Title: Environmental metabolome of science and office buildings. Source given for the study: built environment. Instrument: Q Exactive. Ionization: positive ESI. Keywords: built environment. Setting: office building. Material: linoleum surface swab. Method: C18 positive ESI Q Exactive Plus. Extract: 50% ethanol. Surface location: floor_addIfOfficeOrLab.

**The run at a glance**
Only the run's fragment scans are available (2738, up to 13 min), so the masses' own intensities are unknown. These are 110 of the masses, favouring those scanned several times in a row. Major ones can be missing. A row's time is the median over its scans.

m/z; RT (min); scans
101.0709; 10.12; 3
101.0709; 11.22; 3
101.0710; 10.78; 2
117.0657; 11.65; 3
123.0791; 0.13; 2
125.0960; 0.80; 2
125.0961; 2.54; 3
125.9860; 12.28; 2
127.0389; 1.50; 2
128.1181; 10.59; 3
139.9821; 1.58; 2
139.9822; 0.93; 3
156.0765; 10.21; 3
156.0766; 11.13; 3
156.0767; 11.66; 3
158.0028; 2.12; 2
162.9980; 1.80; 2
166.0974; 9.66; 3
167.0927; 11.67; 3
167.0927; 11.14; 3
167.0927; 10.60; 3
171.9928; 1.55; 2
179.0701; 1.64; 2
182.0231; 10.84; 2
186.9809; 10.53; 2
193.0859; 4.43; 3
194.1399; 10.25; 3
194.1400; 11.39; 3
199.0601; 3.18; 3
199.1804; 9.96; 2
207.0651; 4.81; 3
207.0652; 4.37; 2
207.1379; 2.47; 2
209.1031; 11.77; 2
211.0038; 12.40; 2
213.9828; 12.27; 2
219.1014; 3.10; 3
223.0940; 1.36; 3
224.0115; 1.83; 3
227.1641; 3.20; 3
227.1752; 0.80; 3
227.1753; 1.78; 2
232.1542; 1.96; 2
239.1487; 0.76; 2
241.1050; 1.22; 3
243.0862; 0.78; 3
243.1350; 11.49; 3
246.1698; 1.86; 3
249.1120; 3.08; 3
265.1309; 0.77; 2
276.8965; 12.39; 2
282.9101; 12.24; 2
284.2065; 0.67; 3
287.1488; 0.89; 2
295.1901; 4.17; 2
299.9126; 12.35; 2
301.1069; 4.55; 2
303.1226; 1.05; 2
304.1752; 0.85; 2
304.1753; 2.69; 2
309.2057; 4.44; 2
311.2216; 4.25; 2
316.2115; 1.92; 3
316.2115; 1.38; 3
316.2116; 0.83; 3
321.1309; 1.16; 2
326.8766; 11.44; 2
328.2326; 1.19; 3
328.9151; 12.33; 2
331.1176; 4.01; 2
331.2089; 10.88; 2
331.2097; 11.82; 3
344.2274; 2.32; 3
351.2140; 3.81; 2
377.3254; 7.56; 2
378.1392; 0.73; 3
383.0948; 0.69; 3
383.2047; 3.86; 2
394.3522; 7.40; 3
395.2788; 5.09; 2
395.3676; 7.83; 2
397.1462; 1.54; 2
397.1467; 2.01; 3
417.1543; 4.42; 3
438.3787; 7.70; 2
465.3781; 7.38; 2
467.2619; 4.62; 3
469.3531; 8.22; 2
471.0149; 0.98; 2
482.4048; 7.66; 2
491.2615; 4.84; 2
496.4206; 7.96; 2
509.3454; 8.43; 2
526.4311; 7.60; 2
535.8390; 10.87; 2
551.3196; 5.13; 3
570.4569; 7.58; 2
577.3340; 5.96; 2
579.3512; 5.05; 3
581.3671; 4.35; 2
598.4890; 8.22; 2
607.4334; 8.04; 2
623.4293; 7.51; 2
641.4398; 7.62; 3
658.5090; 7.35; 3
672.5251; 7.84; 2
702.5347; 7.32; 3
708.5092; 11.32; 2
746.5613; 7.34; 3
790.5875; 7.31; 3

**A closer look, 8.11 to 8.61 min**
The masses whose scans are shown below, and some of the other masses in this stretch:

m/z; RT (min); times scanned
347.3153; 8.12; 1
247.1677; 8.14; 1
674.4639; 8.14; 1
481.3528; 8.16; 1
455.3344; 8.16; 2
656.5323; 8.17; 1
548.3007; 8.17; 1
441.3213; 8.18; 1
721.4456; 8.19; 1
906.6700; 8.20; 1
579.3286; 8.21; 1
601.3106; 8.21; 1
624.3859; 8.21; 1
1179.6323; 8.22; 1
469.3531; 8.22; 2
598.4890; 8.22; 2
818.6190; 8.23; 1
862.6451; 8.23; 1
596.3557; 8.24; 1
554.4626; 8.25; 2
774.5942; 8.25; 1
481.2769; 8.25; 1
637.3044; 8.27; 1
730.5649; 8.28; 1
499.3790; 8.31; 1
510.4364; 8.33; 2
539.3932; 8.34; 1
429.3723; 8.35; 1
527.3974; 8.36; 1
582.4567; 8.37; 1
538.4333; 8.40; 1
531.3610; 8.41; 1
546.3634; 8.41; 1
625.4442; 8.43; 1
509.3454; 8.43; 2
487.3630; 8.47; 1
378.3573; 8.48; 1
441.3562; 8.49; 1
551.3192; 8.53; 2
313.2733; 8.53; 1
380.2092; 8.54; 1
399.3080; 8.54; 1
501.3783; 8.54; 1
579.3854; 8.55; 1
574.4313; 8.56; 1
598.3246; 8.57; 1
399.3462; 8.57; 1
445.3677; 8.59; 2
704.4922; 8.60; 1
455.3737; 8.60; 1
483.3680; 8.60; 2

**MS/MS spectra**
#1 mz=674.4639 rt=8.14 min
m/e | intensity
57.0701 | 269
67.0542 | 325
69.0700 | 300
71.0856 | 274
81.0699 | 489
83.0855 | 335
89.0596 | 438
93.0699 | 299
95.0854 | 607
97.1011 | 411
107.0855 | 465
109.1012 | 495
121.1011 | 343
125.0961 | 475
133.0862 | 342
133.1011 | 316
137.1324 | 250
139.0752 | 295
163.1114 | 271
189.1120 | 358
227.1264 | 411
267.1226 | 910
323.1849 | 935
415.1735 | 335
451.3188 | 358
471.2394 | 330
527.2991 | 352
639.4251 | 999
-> Tentative composition C39H64NO8+. Confidence 0.58.
Peak assignments:
  m/z 639.4251 C39H59O7+ loss of H2O + NH3
  m/z 323.1849 C18H27O5+
  m/z 267.1226 C14H19O5+
  m/z 189.1120 C9H17O4+
  m/z 163.1114 C11H15O+
  m/z 139.0752 C8H11O2+
  m/z 137.1324 C10H17+
  m/z 133.1011 C10H13+
  m/z 125.0961 C8H13O+
  m/z 121.1011 C9H13+
  m/z 109.1012 C8H13+
  m/z 107.0855 C8H11+
  m/z 97.1011 C7H13+
  m/z 95.0854 C7H11+
  m/z 93.0699 C7H9+
  m/z 83.0855 C6H11+
  m/z 81.0699 C6H9+
  m/z 71.0856 C5H11+
  m/z 69.0700 C5H9+
  m/z 67.0542 C5H7+
  m/z 57.0701 C4H9+

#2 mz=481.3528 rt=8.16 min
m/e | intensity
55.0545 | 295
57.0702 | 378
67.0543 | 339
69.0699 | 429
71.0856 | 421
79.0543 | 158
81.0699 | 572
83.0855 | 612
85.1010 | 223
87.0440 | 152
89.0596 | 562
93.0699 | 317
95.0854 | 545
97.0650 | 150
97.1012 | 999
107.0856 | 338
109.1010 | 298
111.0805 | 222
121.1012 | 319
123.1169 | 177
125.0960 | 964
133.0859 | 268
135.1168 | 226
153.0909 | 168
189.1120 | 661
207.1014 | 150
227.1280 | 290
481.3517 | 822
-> Tentative composition C28H49O6+. Confidence 0.81.
Peak assignments:
  m/z 481.3517 C28H49O6+ precursor
  m/z 227.1280 C12H19O4+
  m/z 207.1014 C12H15O3+
  m/z 189.1120 C9H17O4+
  m/z 153.0909 C9H13O2+
  m/z 135.1168 C10H15+
  m/z 125.0960 C8H13O+
  m/z 123.1169 C9H15+
  m/z 121.1012 C9H13+
  m/z 111.0805 C7H11O+
  m/z 109.1010 C8H13+
  m/z 107.0856 C8H11+
  m/z 97.1012 C7H13+
  m/z 97.0650 C6H9O+
  m/z 95.0854 C7H11+
  m/z 93.0699 C7H9+
  m/z 87.0440 C4H7O2+
  m/z 85.1010 C6H13+
  m/z 83.0855 C6H11+
  m/z 81.0699 C6H9+
  m/z 79.0543 C6H7+
  m/z 71.0856 C5H11+
  m/z 69.0699 C5H9+
  m/z 67.0543 C5H7+
  m/z 57.0702 C4H9+
  m/z 55.0545 C4H7+

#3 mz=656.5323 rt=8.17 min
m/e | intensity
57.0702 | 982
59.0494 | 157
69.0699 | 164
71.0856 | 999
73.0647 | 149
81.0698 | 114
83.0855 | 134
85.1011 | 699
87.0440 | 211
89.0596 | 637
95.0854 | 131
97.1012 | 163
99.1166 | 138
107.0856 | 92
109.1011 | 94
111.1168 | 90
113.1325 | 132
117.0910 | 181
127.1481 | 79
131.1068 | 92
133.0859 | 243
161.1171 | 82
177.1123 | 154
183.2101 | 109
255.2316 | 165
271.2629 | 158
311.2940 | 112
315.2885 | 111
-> [M+NH4]+ of C34H70O10; a weak lead is CCCCCCCCCCCCCCCCOCCOCCOCCOCCOCCOCCOCCOCCOCCO or something close to it. Confidence 0.67. Class: Organooxygen compounds.
Peak assignments:
  m/z 315.2885 C19H39O3+
  m/z 311.2940 C20H39O2+
  m/z 271.2629 C17H35O2+
  m/z 255.2316 C16H31O2+
  m/z 183.2101 C13H27+
  m/z 161.1171 C8H17O3+
  m/z 131.1068 C7H15O2+
  m/z 127.1481 C9H19+
  m/z 117.0910 C6H13O2+
  m/z 113.1325 C8H17+
  m/z 111.1168 C8H15+
  m/z 109.1011 C8H13+
  m/z 107.0856 C8H11+
  m/z 99.1166 C7H15+
  m/z 97.1012 C7H13+
  m/z 95.0854 C7H11+
  m/z 87.0440 C4H7O2+
  m/z 85.1011 C6H13+
  m/z 83.0855 C6H11+
  m/z 81.0698 C6H9+
  m/z 73.0647 C4H9O+
  m/z 71.0856 C5H11+
  m/z 69.0699 C5H9+
  m/z 59.0494 C3H7O+
  m/z 57.0702 C4H9+

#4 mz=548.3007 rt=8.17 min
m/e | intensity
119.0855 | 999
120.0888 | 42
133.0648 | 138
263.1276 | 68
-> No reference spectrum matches. Formula candidates: C33H42NO6+, score 0.88. Assuming C33H42NO6+: assigned ions: 263.1276 C15H19O4+, 133.0648 C9H9O+, 119.0855 C9H11+.

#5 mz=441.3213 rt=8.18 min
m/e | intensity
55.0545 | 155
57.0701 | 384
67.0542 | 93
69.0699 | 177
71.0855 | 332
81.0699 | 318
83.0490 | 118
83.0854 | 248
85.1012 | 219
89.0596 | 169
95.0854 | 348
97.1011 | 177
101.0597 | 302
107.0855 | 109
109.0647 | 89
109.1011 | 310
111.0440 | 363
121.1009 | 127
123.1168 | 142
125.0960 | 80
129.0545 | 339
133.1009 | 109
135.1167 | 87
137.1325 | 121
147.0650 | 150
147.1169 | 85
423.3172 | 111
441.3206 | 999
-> Tentative composition C25H45O6+.
Peak assignments:
  m/z 441.3206 C25H45O6+ precursor
  m/z 147.1169 C11H15+
  m/z 147.0650 C6H11O4+
  m/z 137.1325 C10H17+
  m/z 135.1167 C10H15+
  m/z 133.1009 C10H13+
  m/z 129.0545 C6H9O3+
  m/z 125.0960 C8H13O+
  m/z 123.1168 C9H15+
  m/z 121.1009 C9H13+
  m/z 111.0440 C6H7O2+
  m/z 109.1011 C8H13+
  m/z 109.0647 C7H9O+
  m/z 107.0855 C8H11+
  m/z 101.0597 C5H9O2+
  m/z 97.1011 C7H13+
  m/z 95.0854 C7H11+
  m/z 85.1012 C6H13+
  m/z 83.0854 C6H11+
  m/z 83.0490 C5H7O+
  m/z 81.0699 C6H9+
  m/z 71.0855 C5H11+
  m/z 69.0699 C5H9+
  m/z 67.0542 C5H7+
  m/z 57.0701 C4H9+
  m/z 55.0545 C4H7+

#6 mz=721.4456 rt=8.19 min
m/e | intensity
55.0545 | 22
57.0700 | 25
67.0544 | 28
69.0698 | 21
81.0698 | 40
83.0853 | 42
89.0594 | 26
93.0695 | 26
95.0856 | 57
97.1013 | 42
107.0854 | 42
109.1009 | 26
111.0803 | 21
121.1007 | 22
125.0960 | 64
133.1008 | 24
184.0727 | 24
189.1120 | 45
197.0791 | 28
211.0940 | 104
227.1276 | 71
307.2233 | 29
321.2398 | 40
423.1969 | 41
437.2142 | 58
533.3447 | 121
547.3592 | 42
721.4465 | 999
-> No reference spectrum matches. Formula: undetermined. Fragments with one fitting formula: 133.1008 C10H13+, 125.0960 C8H13O+, 121.1007 C9H13+, 111.0803 C7H11O+, 109.1009 C8H13+, 107.0854 C8H11+, 97.1013 C7H13+, 95.0856 C7H11+, 93.0695 C7H9+, 89.0594 C4H9O2+, 83.0853 C6H11+, 81.0698 C6H9+, 69.0698 C5H9+, 67.0544 C5H7+, 57.0700 C4H9+, 55.0545 C4H7+.

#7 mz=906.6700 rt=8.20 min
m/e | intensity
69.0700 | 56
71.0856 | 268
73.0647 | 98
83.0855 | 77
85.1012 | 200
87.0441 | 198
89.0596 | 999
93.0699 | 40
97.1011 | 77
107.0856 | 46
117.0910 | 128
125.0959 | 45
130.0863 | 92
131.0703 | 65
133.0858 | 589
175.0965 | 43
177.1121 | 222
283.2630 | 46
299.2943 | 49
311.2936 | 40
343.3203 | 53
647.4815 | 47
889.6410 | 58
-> Ion C45H96NO16+, likely [M+NH4]+ of C45H92O16; structure open. Confidence 0.90. Class: Organooxygen compounds.
Structure candidates for C45H92O16 [M+NH4]+, most likely first:
  CCCCCCCCCCCCOCC(C)OCC(C)OCC(C)OCCOCCOCCOCCOCCOCCOCCOCCOCCOCCOCCOCCO (in silico): 0.15
  CCCCCCCCCCCCCCCOCCOCCOCCOCCOCCOCCOCCOCCOCCOCCOCCOCCOCCOCCOCCO: 0.10
  not listed: 0.75
Peak assignments:
  m/z 343.3203 C21H43O3+
  m/z 311.2936 C20H39O2+
  m/z 299.2943 C19H39O2+
  m/z 283.2630 C18H35O2+
  m/z 177.1121 C8H17O4+
  m/z 175.0965 C8H15O4+
  m/z 133.0858 C6H13O3+
  m/z 131.0703 C6H11O3+
  m/z 125.0959 C8H13O+
  m/z 117.0910 C6H13O2+
  m/z 107.0856 C8H11+
  m/z 97.1011 C7H13+
  m/z 93.0699 C7H9+
  m/z 89.0596 C4H9O2+
  m/z 87.0441 C4H7O2+
  m/z 85.1012 C6H13+
  m/z 83.0855 C6H11+
  m/z 73.0647 C4H9O+
  m/z 71.0856 C5H11+
  m/z 69.0700 C5H9+

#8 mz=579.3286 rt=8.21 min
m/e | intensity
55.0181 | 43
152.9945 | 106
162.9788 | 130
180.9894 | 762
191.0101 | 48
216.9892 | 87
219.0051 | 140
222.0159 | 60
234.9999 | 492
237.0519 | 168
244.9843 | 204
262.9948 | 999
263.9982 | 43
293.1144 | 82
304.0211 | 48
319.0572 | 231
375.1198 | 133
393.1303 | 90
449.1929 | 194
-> Tentative composition C28H52O10P+. Confidence 0.67.
Peak assignments:
  m/z 449.1929 C20H34O9P+
  m/z 393.1303 C16H26O9P+
  m/z 293.1144 C12H22O6P+
  m/z 262.9948 C8H8O8P+
  m/z 244.9843 C8H6O7P+
  m/z 237.0519 C8H14O6P+
  m/z 234.9999 C7H8O7P+
  m/z 219.0051 C7H8O6P+
  m/z 216.9892 C7H6O6P+
  m/z 191.0101 C6H8O5P+
  m/z 180.9894 C4H6O6P+
  m/z 162.9788 C4H4O5P+
  m/z 152.9945 C3H6O5P+
  m/z 55.0181 C3H3O+

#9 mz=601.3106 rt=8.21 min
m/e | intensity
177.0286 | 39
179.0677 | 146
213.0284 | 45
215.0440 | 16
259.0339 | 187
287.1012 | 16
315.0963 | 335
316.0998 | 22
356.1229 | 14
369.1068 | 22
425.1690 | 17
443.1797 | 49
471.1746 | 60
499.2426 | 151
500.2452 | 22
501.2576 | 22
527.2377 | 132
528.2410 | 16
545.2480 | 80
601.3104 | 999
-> Ion C28H51NaO10P+, likely [M+Na]+ of C28H51O10P; structure open. Confidence 0.84.
Peak assignments:
  m/z 601.3104 C28H51NaO10P+ precursor
  m/z 545.2480 C24H43NaO10P+ loss of C4H8
  m/z 527.2377 C24H41NaO9P+ loss of C4H10O
  m/z 501.2576 C23H43NaO8P+
  m/z 499.2426 C23H41NaO8P+
  m/z 471.1746 C20H33NaO9P+
  m/z 443.1797 C19H33NaO8P+
  m/z 425.1690 C19H31NaO7P+
  m/z 369.1068 C15H23NaO7P+
  m/z 315.0963 C12H21NaO6P+
  m/z 287.1012 C11H21NaO5P+
  m/z 259.0339 C8H13NaO6P+
  m/z 215.0440 C7H13NaO4P+
  m/z 213.0284 C7H11NaO4P+
  m/z 179.0677 C8H12NaO3+
  m/z 177.0286 C4H11NaO4P+

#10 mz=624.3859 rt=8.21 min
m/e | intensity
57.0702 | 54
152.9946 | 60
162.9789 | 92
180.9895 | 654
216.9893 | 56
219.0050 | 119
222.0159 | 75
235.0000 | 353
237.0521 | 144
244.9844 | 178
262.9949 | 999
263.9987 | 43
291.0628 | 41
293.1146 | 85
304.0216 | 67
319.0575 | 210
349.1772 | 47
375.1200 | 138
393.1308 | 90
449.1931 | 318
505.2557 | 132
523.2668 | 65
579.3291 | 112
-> Tentative composition C30H59NO10P+. Confidence 0.67.
Peak assignments:
  m/z 579.3291 C28H52O10P+ loss of C2H7N
  m/z 523.2668 C24H44O10P+
  m/z 349.1772 C16H30O6P+
  m/z 319.0575 C12H16O8P+
  m/z 293.1146 C12H22O6P+
  m/z 291.0628 C11H16O7P+
  m/z 262.9949 C8H8O8P+
  m/z 244.9844 C8H6O7P+
  m/z 237.0521 C8H14O6P+
  m/z 235.0000 C7H8O7P+
  m/z 222.0159 C6H9NO6P+
  m/z 219.0050 C7H8O6P+
  m/z 216.9893 C7H6O6P+
  m/z 180.9895 C4H6O6P+
  m/z 162.9789 C4H4O5P+
  m/z 152.9946 C3H6O5P+
  m/z 57.0702 C4H9+

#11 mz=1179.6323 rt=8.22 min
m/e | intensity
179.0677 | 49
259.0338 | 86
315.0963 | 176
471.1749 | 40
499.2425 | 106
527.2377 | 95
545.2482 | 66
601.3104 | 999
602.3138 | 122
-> Comes out with scan 9, and the two masses fit one molecule, C28H51O10P, as [M+Na]+ there and [2M+Na]+ here. The ion is then C56H102NaO20P2+.

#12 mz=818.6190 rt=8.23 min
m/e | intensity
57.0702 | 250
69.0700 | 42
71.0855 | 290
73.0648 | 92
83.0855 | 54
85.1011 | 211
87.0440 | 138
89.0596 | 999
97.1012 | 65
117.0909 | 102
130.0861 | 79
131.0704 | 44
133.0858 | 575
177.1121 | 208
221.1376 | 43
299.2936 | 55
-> [M+NH4]+ of C41H84O14; a weak lead is CCCCCCCCCCCCCCCOCCOCCOCCOCCOCCOCCOCCOCCOCCOCCOCCOCCOCCO or something close to it. Confidence 0.50. Class: Organooxygen compounds.
Peak assignments:
  m/z 299.2936 C19H39O2+
  m/z 221.1376 C10H21O5+
  m/z 177.1121 C8H17O4+
  m/z 133.0858 C6H13O3+
  m/z 131.0704 C6H11O3+
  m/z 117.0909 C6H13O2+
  m/z 97.1012 C7H13+
  m/z 89.0596 C4H9O2+
  m/z 87.0440 C4H7O2+
  m/z 85.1011 C6H13+
  m/z 83.0855 C6H11+
  m/z 73.0648 C4H9O+
  m/z 71.0855 C5H11+
  m/z 69.0700 C5H9+
  m/z 57.0702 C4H9+

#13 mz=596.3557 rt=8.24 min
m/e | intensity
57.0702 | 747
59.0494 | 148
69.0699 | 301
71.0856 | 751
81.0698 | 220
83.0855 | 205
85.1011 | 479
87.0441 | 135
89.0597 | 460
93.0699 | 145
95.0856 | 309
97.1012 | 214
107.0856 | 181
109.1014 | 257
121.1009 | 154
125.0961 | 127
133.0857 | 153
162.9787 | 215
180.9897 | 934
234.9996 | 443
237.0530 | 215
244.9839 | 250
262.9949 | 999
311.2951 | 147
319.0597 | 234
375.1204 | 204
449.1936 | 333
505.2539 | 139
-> Appears at about the same time as scan 9, and the two masses fit one molecule, C28H51O10P, as [M+Na]+ there and [M+NH4]+ here. The ion is then C28H55NO10P+.
Peak assignments:
  m/z 311.2951 C20H39O2+
  m/z 262.9949 C8H8O8P+
  m/z 244.9839 C8H6O7P+
  m/z 237.0530 C8H14O6P+
  m/z 234.9996 C7H8O7P+
  m/z 180.9897 C4H6O6P+
  m/z 162.9787 C4H4O5P+
  m/z 133.0857 C6H13O3+
  m/z 125.0961 C8H13O+
  m/z 121.1009 C9H13+
  m/z 109.1014 C8H13+
  m/z 107.0856 C8H11+
  m/z 97.1012 C7H13+
  m/z 95.0856 C7H11+
  m/z 93.0699 C7H9+
  m/z 89.0597 C4H9O2+
  m/z 87.0441 C4H7O2+
  m/z 85.1011 C6H13+
  m/z 83.0855 C6H11+
  m/z 81.0698 C6H9+
  m/z 71.0856 C5H11+
  m/z 69.0699 C5H9+
  m/z 59.0494 C3H7O+
  m/z 57.0702 C4H9+

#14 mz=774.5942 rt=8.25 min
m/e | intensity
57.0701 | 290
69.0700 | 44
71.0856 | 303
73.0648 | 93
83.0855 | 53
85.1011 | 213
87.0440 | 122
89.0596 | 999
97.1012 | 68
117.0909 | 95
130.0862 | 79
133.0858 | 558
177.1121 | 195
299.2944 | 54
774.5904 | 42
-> Ion C39H84NO13+, likely [M+NH4]+ of C39H80O13; structure open. Confidence 0.78.
Structure candidates for C39H80O13 [M+NH4]+, most likely first:
  CCCCCCCCCCCCCCCOCCOCCOCCOCCOCCOCCOCCOCCOCCOCCOCCOCCO: 0.08
  CCCCCCCCCCCCCOCC(C)OCC(C)OCCOCCOCCOCCOCCOCCOCCOCCOCCOCCO (in silico): 0.03
  CCCCCCCCCCCCOCC(C)OCC(C)OCC(C)OCCOCCOCCOCCOCCOCCOCCOCCOCCO (in silico): 0.03
  not listed: 0.86
Peak assignments:
  m/z 774.5904 C39H84NO13+ precursor
  m/z 299.2944 C19H39O2+
  m/z 177.1121 C8H17O4+
  m/z 133.0858 C6H13O3+
  m/z 117.0909 C6H13O2+
  m/z 97.1012 C7H13+
  m/z 89.0596 C4H9O2+
  m/z 87.0440 C4H7O2+
  m/z 85.1011 C6H13+
  m/z 83.0855 C6H11+
  m/z 73.0648 C4H9O+
  m/z 71.0856 C5H11+
  m/z 69.0700 C5H9+
  m/z 57.0701 C4H9+

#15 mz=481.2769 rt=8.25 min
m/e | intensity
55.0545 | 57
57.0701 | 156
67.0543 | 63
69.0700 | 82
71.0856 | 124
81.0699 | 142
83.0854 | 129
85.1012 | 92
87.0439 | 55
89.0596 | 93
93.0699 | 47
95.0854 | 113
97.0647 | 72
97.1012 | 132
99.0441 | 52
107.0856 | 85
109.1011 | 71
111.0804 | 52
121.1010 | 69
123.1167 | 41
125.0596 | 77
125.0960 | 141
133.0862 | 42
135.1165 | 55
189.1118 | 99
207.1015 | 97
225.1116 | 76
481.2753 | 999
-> Ion C24H42NaO8+, likely [M+Na]+ of C24H42O8; structure open. Confidence 0.88. Class: Carboxylic acids and derivatives. This ion alone may not settle the call.
Peak assignments:
  m/z 481.2753 C24H42NaO8+ precursor
  m/z 225.1116 C12H17O4+
  m/z 207.1015 C12H15O3+
  m/z 189.1118 C9H17O4+
  m/z 135.1165 C10H15+
  m/z 133.0862 C6H13O3+
  m/z 125.0960 C8H13O+
  m/z 125.0596 C7H9O2+
  m/z 123.1167 C9H15+
  m/z 121.1010 C9H13+
  m/z 111.0804 C7H11O+
  m/z 109.1011 C8H13+
  m/z 107.0856 C8H11+
  m/z 99.0441 C5H7O2+
  m/z 97.1012 C7H13+
  m/z 97.0647 C6H9O+
  m/z 95.0854 C7H11+
  m/z 93.0699 C7H9+
  m/z 89.0596 C4H9O2+
  m/z 87.0439 C4H7O2+
  m/z 85.1012 C6H13+
  m/z 83.0854 C6H11+
  m/z 81.0699 C6H9+
  m/z 71.0856 C5H11+
  m/z 69.0700 C5H9+
  m/z 67.0543 C5H7+
  m/z 57.0701 C4H9+
  m/z 55.0545 C4H7+

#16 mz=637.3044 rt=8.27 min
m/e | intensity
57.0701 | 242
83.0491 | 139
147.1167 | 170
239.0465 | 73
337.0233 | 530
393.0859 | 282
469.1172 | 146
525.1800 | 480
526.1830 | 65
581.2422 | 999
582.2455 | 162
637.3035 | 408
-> Tentative composition C33H51O8P2+. Confidence 0.58.
Structure candidates for C33H50O8P2 [M+H]+, most likely first:
  CC(C)(C)c1ccc(OP2(=O)OCC3(CO2)COP(=O)(Oc2ccc(C(C)(C)C)cc2C(C)(C)C)OC3)c(C(C)(C)C)c1: 0.47
  not listed: 0.53
Peak assignments:
  m/z 637.3035 C33H51O8P2+ precursor
  m/z 581.2422 C29H43O8P2+ loss of C4H8
  m/z 525.1800 C25H35O8P2+
  m/z 469.1172 C21H27O8P2+
  m/z 393.0859 C15H23O8P2+
  m/z 337.0233 C11H15O8P2+
  m/z 239.0465 C11H12O4P+
  m/z 147.1167 C11H15+
  m/z 83.0491 C5H7O+
  m/z 57.0701 C4H9+

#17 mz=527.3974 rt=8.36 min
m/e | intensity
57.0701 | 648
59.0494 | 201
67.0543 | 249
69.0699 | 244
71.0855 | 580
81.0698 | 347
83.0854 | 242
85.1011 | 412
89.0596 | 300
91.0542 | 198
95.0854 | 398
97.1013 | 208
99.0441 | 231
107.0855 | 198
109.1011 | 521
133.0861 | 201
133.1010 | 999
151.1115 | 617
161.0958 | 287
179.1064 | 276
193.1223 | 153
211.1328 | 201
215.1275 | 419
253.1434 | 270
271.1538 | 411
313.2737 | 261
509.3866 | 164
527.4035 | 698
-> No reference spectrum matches. Formula: undetermined. Mass differences fit H2O to 509.3866. Fragments with one fitting formula: 151.1115 C10H15O+, 133.1010 C10H13+, 133.0861 C6H13O3+, 109.1011 C8H13+, 107.0855 C8H11+, 99.0441 C5H7O2+, 97.1013 C7H13+, 95.0854 C7H11+, 91.0542 C7H7+, 89.0596 C4H9O2+, 85.1011 C6H13+, 83.0854 C6H11+, 81.0698 C6H9+, 71.0855 C5H11+, 69.0699 C5H9+, 67.0543 C5H7+, 59.0494 C3H7O+, 57.0701 C4H9+.

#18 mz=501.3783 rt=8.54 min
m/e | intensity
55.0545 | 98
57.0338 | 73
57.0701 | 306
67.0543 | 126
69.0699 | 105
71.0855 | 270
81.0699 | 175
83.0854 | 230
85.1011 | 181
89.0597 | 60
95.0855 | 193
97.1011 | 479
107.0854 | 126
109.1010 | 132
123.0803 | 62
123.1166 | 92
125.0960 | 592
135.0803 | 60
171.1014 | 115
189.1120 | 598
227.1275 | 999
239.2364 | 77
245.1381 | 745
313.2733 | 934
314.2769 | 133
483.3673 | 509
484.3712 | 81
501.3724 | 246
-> Tentative composition C28H53O7+.
Peak assignments:
  m/z 501.3724 C28H53O7+ precursor
  m/z 483.3673 C28H51O6+ loss of H2O
  m/z 313.2733 C19H37O3+
  m/z 245.1381 C12H21O5+
  m/z 239.2364 C16H31O+
  m/z 227.1275 C12H19O4+
  m/z 189.1120 C9H17O4+
  m/z 171.1014 C9H15O3+
  m/z 135.0803 C9H11O+
  m/z 125.0960 C8H13O+
  m/z 123.1166 C9H15+
  m/z 123.0803 C8H11O+
  m/z 109.1010 C8H13+
  m/z 107.0854 C8H11+
  m/z 97.1011 C7H13+
  m/z 95.0855 C7H11+
  m/z 85.1011 C6H13+
  m/z 83.0854 C6H11+
  m/z 81.0699 C6H9+
  m/z 71.0855 C5H11+
  m/z 69.0699 C5H9+
  m/z 67.0543 C5H7+
  m/z 57.0701 C4H9+
  m/z 57.0338 C3H5O+
  m/z 55.0545 C4H7+

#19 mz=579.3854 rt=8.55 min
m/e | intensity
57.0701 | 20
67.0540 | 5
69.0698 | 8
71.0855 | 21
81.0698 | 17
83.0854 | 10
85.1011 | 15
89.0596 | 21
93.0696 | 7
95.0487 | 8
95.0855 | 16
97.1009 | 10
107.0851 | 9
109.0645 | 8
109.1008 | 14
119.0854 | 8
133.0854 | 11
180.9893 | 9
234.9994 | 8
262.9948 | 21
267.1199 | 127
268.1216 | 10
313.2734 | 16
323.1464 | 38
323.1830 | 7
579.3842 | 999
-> Tentative composition C31H56NaO8+.
Peak assignments:
  m/z 579.3842 C31H56NaO8+ precursor
  m/z 323.1830 C16H28NaO5+
  m/z 323.1464 C15H24NaO6+
  m/z 313.2734 C19H37O3+
  m/z 267.1199 C12H20NaO5+
  m/z 119.0854 C9H11+
  m/z 109.1008 C8H13+
  m/z 109.0645 C7H9O+
  m/z 107.0851 C8H11+
  m/z 97.1009 C7H13+
  m/z 95.0855 C7H11+
  m/z 95.0487 C6H7O+
  m/z 93.0696 C7H9+
  m/z 85.1011 C6H13+
  m/z 83.0854 C6H11+
  m/z 81.0698 C6H9+
  m/z 71.0855 C5H11+
  m/z 69.0698 C5H9+
  m/z 67.0540 C5H7+
  m/z 57.0701 C4H9+

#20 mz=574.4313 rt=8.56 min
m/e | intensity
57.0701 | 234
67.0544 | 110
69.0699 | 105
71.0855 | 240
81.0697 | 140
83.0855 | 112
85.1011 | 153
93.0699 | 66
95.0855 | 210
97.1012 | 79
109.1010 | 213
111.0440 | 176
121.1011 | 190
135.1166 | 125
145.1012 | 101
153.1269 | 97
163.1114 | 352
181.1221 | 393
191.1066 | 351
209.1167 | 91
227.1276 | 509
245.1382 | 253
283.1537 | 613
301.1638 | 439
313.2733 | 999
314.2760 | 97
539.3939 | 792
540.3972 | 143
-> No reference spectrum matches. Formula candidates: C31H60NO8+, score 0.77. Assuming C31H60NO8+: peaks explained: 539.3939 C31H55O7+, 313.2733 C19H37O3+, 301.1638 C15H25O6+, 283.1537 C15H23O5+, 245.1382 C12H21O5+, 227.1276 C12H19O4+, 209.1167 C12H17O3+, 191.1066 C12H15O2+, 181.1221 C11H17O2+, 163.1114 C11H15O+, 153.1269 C10H17O+, 145.1012 C11H13+, 135.1166 C10H15+, 121.1011 C9H13+, 111.0440 C6H7O2+, 109.1010 C8H13+, 97.1012 C7H13+, 95.0855 C7H11+, 93.0699 C7H9+, 85.1011 C6H13+, 83.0855 C6H11+, 81.0697 C6H9+, 71.0855 C5H11+, 69.0699 C5H9+, 67.0544 C5H7+, 57.0701 C4H9+. Mass differences fit H2O + NH3 to 539.3939.

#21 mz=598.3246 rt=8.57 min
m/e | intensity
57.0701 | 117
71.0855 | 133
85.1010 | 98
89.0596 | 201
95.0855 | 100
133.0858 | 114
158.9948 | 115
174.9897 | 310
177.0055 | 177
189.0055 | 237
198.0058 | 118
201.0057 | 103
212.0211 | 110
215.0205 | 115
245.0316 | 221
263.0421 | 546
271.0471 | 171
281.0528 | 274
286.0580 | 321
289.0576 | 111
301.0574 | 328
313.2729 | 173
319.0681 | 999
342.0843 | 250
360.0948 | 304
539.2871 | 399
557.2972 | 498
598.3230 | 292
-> Tentative composition C27H52NO11S+. The call may need more than this one scan. Confidence 0.57.
Peak assignments:
  m/z 598.3230 C27H52NO11S+ precursor
  m/z 557.2972 C25H49O11S+ loss of C2H3N
  m/z 539.2871 C25H47O10S+ loss of C2H5NO
  m/z 360.0948 C11H22NO10S+
  m/z 342.0843 C11H20NO9S+
  m/z 313.2729 C19H37O3+
  m/z 286.0580 C8H16NO8S+
  m/z 281.0528 C12H11NO7+•
  m/z 201.0057 C4H9O7S+
  m/z 198.0058 C4H8NO6S+
  m/z 174.9897 C2H7O7S+
  m/z 158.9948 C2H7O6S+
  m/z 133.0858 C6H13O3+
  m/z 95.0855 C7H11+
  m/z 89.0596 C4H9O2+
  m/z 85.1010 C6H13+
  m/z 71.0855 C5H11+
  m/z 57.0701 C4H9+

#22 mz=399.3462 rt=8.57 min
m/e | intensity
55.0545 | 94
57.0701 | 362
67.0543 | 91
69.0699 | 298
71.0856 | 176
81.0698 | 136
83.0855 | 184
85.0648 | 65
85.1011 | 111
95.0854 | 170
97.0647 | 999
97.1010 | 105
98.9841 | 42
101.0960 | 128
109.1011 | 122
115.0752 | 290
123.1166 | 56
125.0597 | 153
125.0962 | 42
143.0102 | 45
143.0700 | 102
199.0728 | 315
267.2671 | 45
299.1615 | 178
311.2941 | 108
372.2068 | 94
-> Ion C24H47O4+, likely [M+H]+ of C24H46O4; structure open. Confidence 0.84.
Peak assignments:
  m/z 311.2941 C20H39O2+ loss of C4H8O2
  m/z 267.2671 C18H35O+
  m/z 143.0700 C7H11O3+
  m/z 125.0962 C8H13O+
  m/z 125.0597 C7H9O2+
  m/z 123.1166 C9H15+
  m/z 115.0752 C6H11O2+
  m/z 109.1011 C8H13+
  m/z 101.0960 C6H13O+
  m/z 97.1010 C7H13+
  m/z 97.0647 C6H9O+
  m/z 95.0854 C7H11+
  m/z 85.1011 C6H13+
  m/z 85.0648 C5H9O+
  m/z 83.0855 C6H11+
  m/z 81.0698 C6H9+
  m/z 71.0856 C5H11+
  m/z 69.0699 C5H9+
  m/z 67.0543 C5H7+
  m/z 57.0701 C4H9+
  m/z 55.0545 C4H7+

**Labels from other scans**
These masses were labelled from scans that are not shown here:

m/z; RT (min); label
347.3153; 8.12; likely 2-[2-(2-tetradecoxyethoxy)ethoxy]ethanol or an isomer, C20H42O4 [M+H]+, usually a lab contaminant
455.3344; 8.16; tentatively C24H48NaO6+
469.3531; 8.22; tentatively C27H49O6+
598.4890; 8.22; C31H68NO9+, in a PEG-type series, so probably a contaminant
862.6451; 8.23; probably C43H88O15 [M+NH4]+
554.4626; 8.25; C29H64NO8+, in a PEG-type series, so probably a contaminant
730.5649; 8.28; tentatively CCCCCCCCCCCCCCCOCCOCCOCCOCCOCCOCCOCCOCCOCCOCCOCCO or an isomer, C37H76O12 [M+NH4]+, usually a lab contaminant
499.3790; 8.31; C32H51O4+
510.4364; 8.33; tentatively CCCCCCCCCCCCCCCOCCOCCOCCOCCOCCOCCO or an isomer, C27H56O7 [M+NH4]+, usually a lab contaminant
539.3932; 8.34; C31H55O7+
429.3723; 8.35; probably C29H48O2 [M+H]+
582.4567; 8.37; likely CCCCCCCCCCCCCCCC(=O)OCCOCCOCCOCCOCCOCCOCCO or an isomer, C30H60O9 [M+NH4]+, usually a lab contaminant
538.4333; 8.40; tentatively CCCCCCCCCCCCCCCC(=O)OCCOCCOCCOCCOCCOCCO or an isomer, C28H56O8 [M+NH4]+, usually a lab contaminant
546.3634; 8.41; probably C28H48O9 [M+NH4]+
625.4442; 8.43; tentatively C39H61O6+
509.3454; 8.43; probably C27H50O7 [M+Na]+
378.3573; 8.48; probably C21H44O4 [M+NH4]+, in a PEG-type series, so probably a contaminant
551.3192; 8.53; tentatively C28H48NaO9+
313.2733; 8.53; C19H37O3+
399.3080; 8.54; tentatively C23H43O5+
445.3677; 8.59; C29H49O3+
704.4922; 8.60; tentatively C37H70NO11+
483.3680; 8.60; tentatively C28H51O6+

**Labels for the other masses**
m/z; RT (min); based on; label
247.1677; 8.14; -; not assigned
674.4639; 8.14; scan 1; tentatively C39H64NO8+
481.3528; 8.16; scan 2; tentatively C28H49O6+
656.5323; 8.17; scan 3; tentatively CCCCCCCCCCCCCCCCOCCOCCOCCOCCOCCOCCOCCOCCOCCO or an isomer, C34H70O10 [M+NH4]+, usually a lab contaminant
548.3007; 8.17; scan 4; not assigned
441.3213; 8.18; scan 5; tentatively C25H45O6+
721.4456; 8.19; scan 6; not assigned
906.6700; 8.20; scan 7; probably C45H92O16 [M+NH4]+
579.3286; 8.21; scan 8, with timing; probably [M+H]+ of the molecule that gives 601.3106 (C28H51O10P)
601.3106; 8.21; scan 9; probably C28H51O10P [M+Na]+
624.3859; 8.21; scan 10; tentatively C30H59NO10P+
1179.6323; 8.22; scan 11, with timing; probably [2M+Na]+ of the molecule that gives 601.3106 (C28H51O10P)
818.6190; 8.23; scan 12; tentatively CCCCCCCCCCCCCCCOCCOCCOCCOCCOCCOCCOCCOCCOCCOCCOCCOCCOCCO or an isomer, C41H84O14 [M+NH4]+, usually a lab contaminant
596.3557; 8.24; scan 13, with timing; probably [M+NH4]+ of the molecule that gives 601.3106 (C28H51O10P)
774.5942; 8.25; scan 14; probably C39H80O13 [M+NH4]+
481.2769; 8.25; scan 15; probably C24H42O8 [M+Na]+
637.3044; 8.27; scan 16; tentatively C33H51O8P2+
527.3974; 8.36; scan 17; not assigned
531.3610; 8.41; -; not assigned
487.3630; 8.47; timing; probably [M+H]+ of the molecule that gives 509.3454 (C27H50O7)
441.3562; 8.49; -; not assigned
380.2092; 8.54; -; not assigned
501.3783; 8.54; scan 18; tentatively C28H53O7+
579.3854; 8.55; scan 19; tentatively C31H56NaO8+
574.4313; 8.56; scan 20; not assigned
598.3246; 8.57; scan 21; tentatively C27H52NO11S+
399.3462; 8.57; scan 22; probably C24H46O4 [M+H]+
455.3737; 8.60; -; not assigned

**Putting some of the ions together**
- At 8.21 min, 4 masses probably come from one molecule, C28H51O10P: 601.3106 [M+Na]+, 579.3286 [M+H]+, 596.3557 [M+NH4]+ and 1179.6323 [2M+Na]+.
- At 8.43 min, 2 masses probably come from one molecule, C27H50O7: 509.3454 [M+Na]+ and 487.3630 [M+H]+.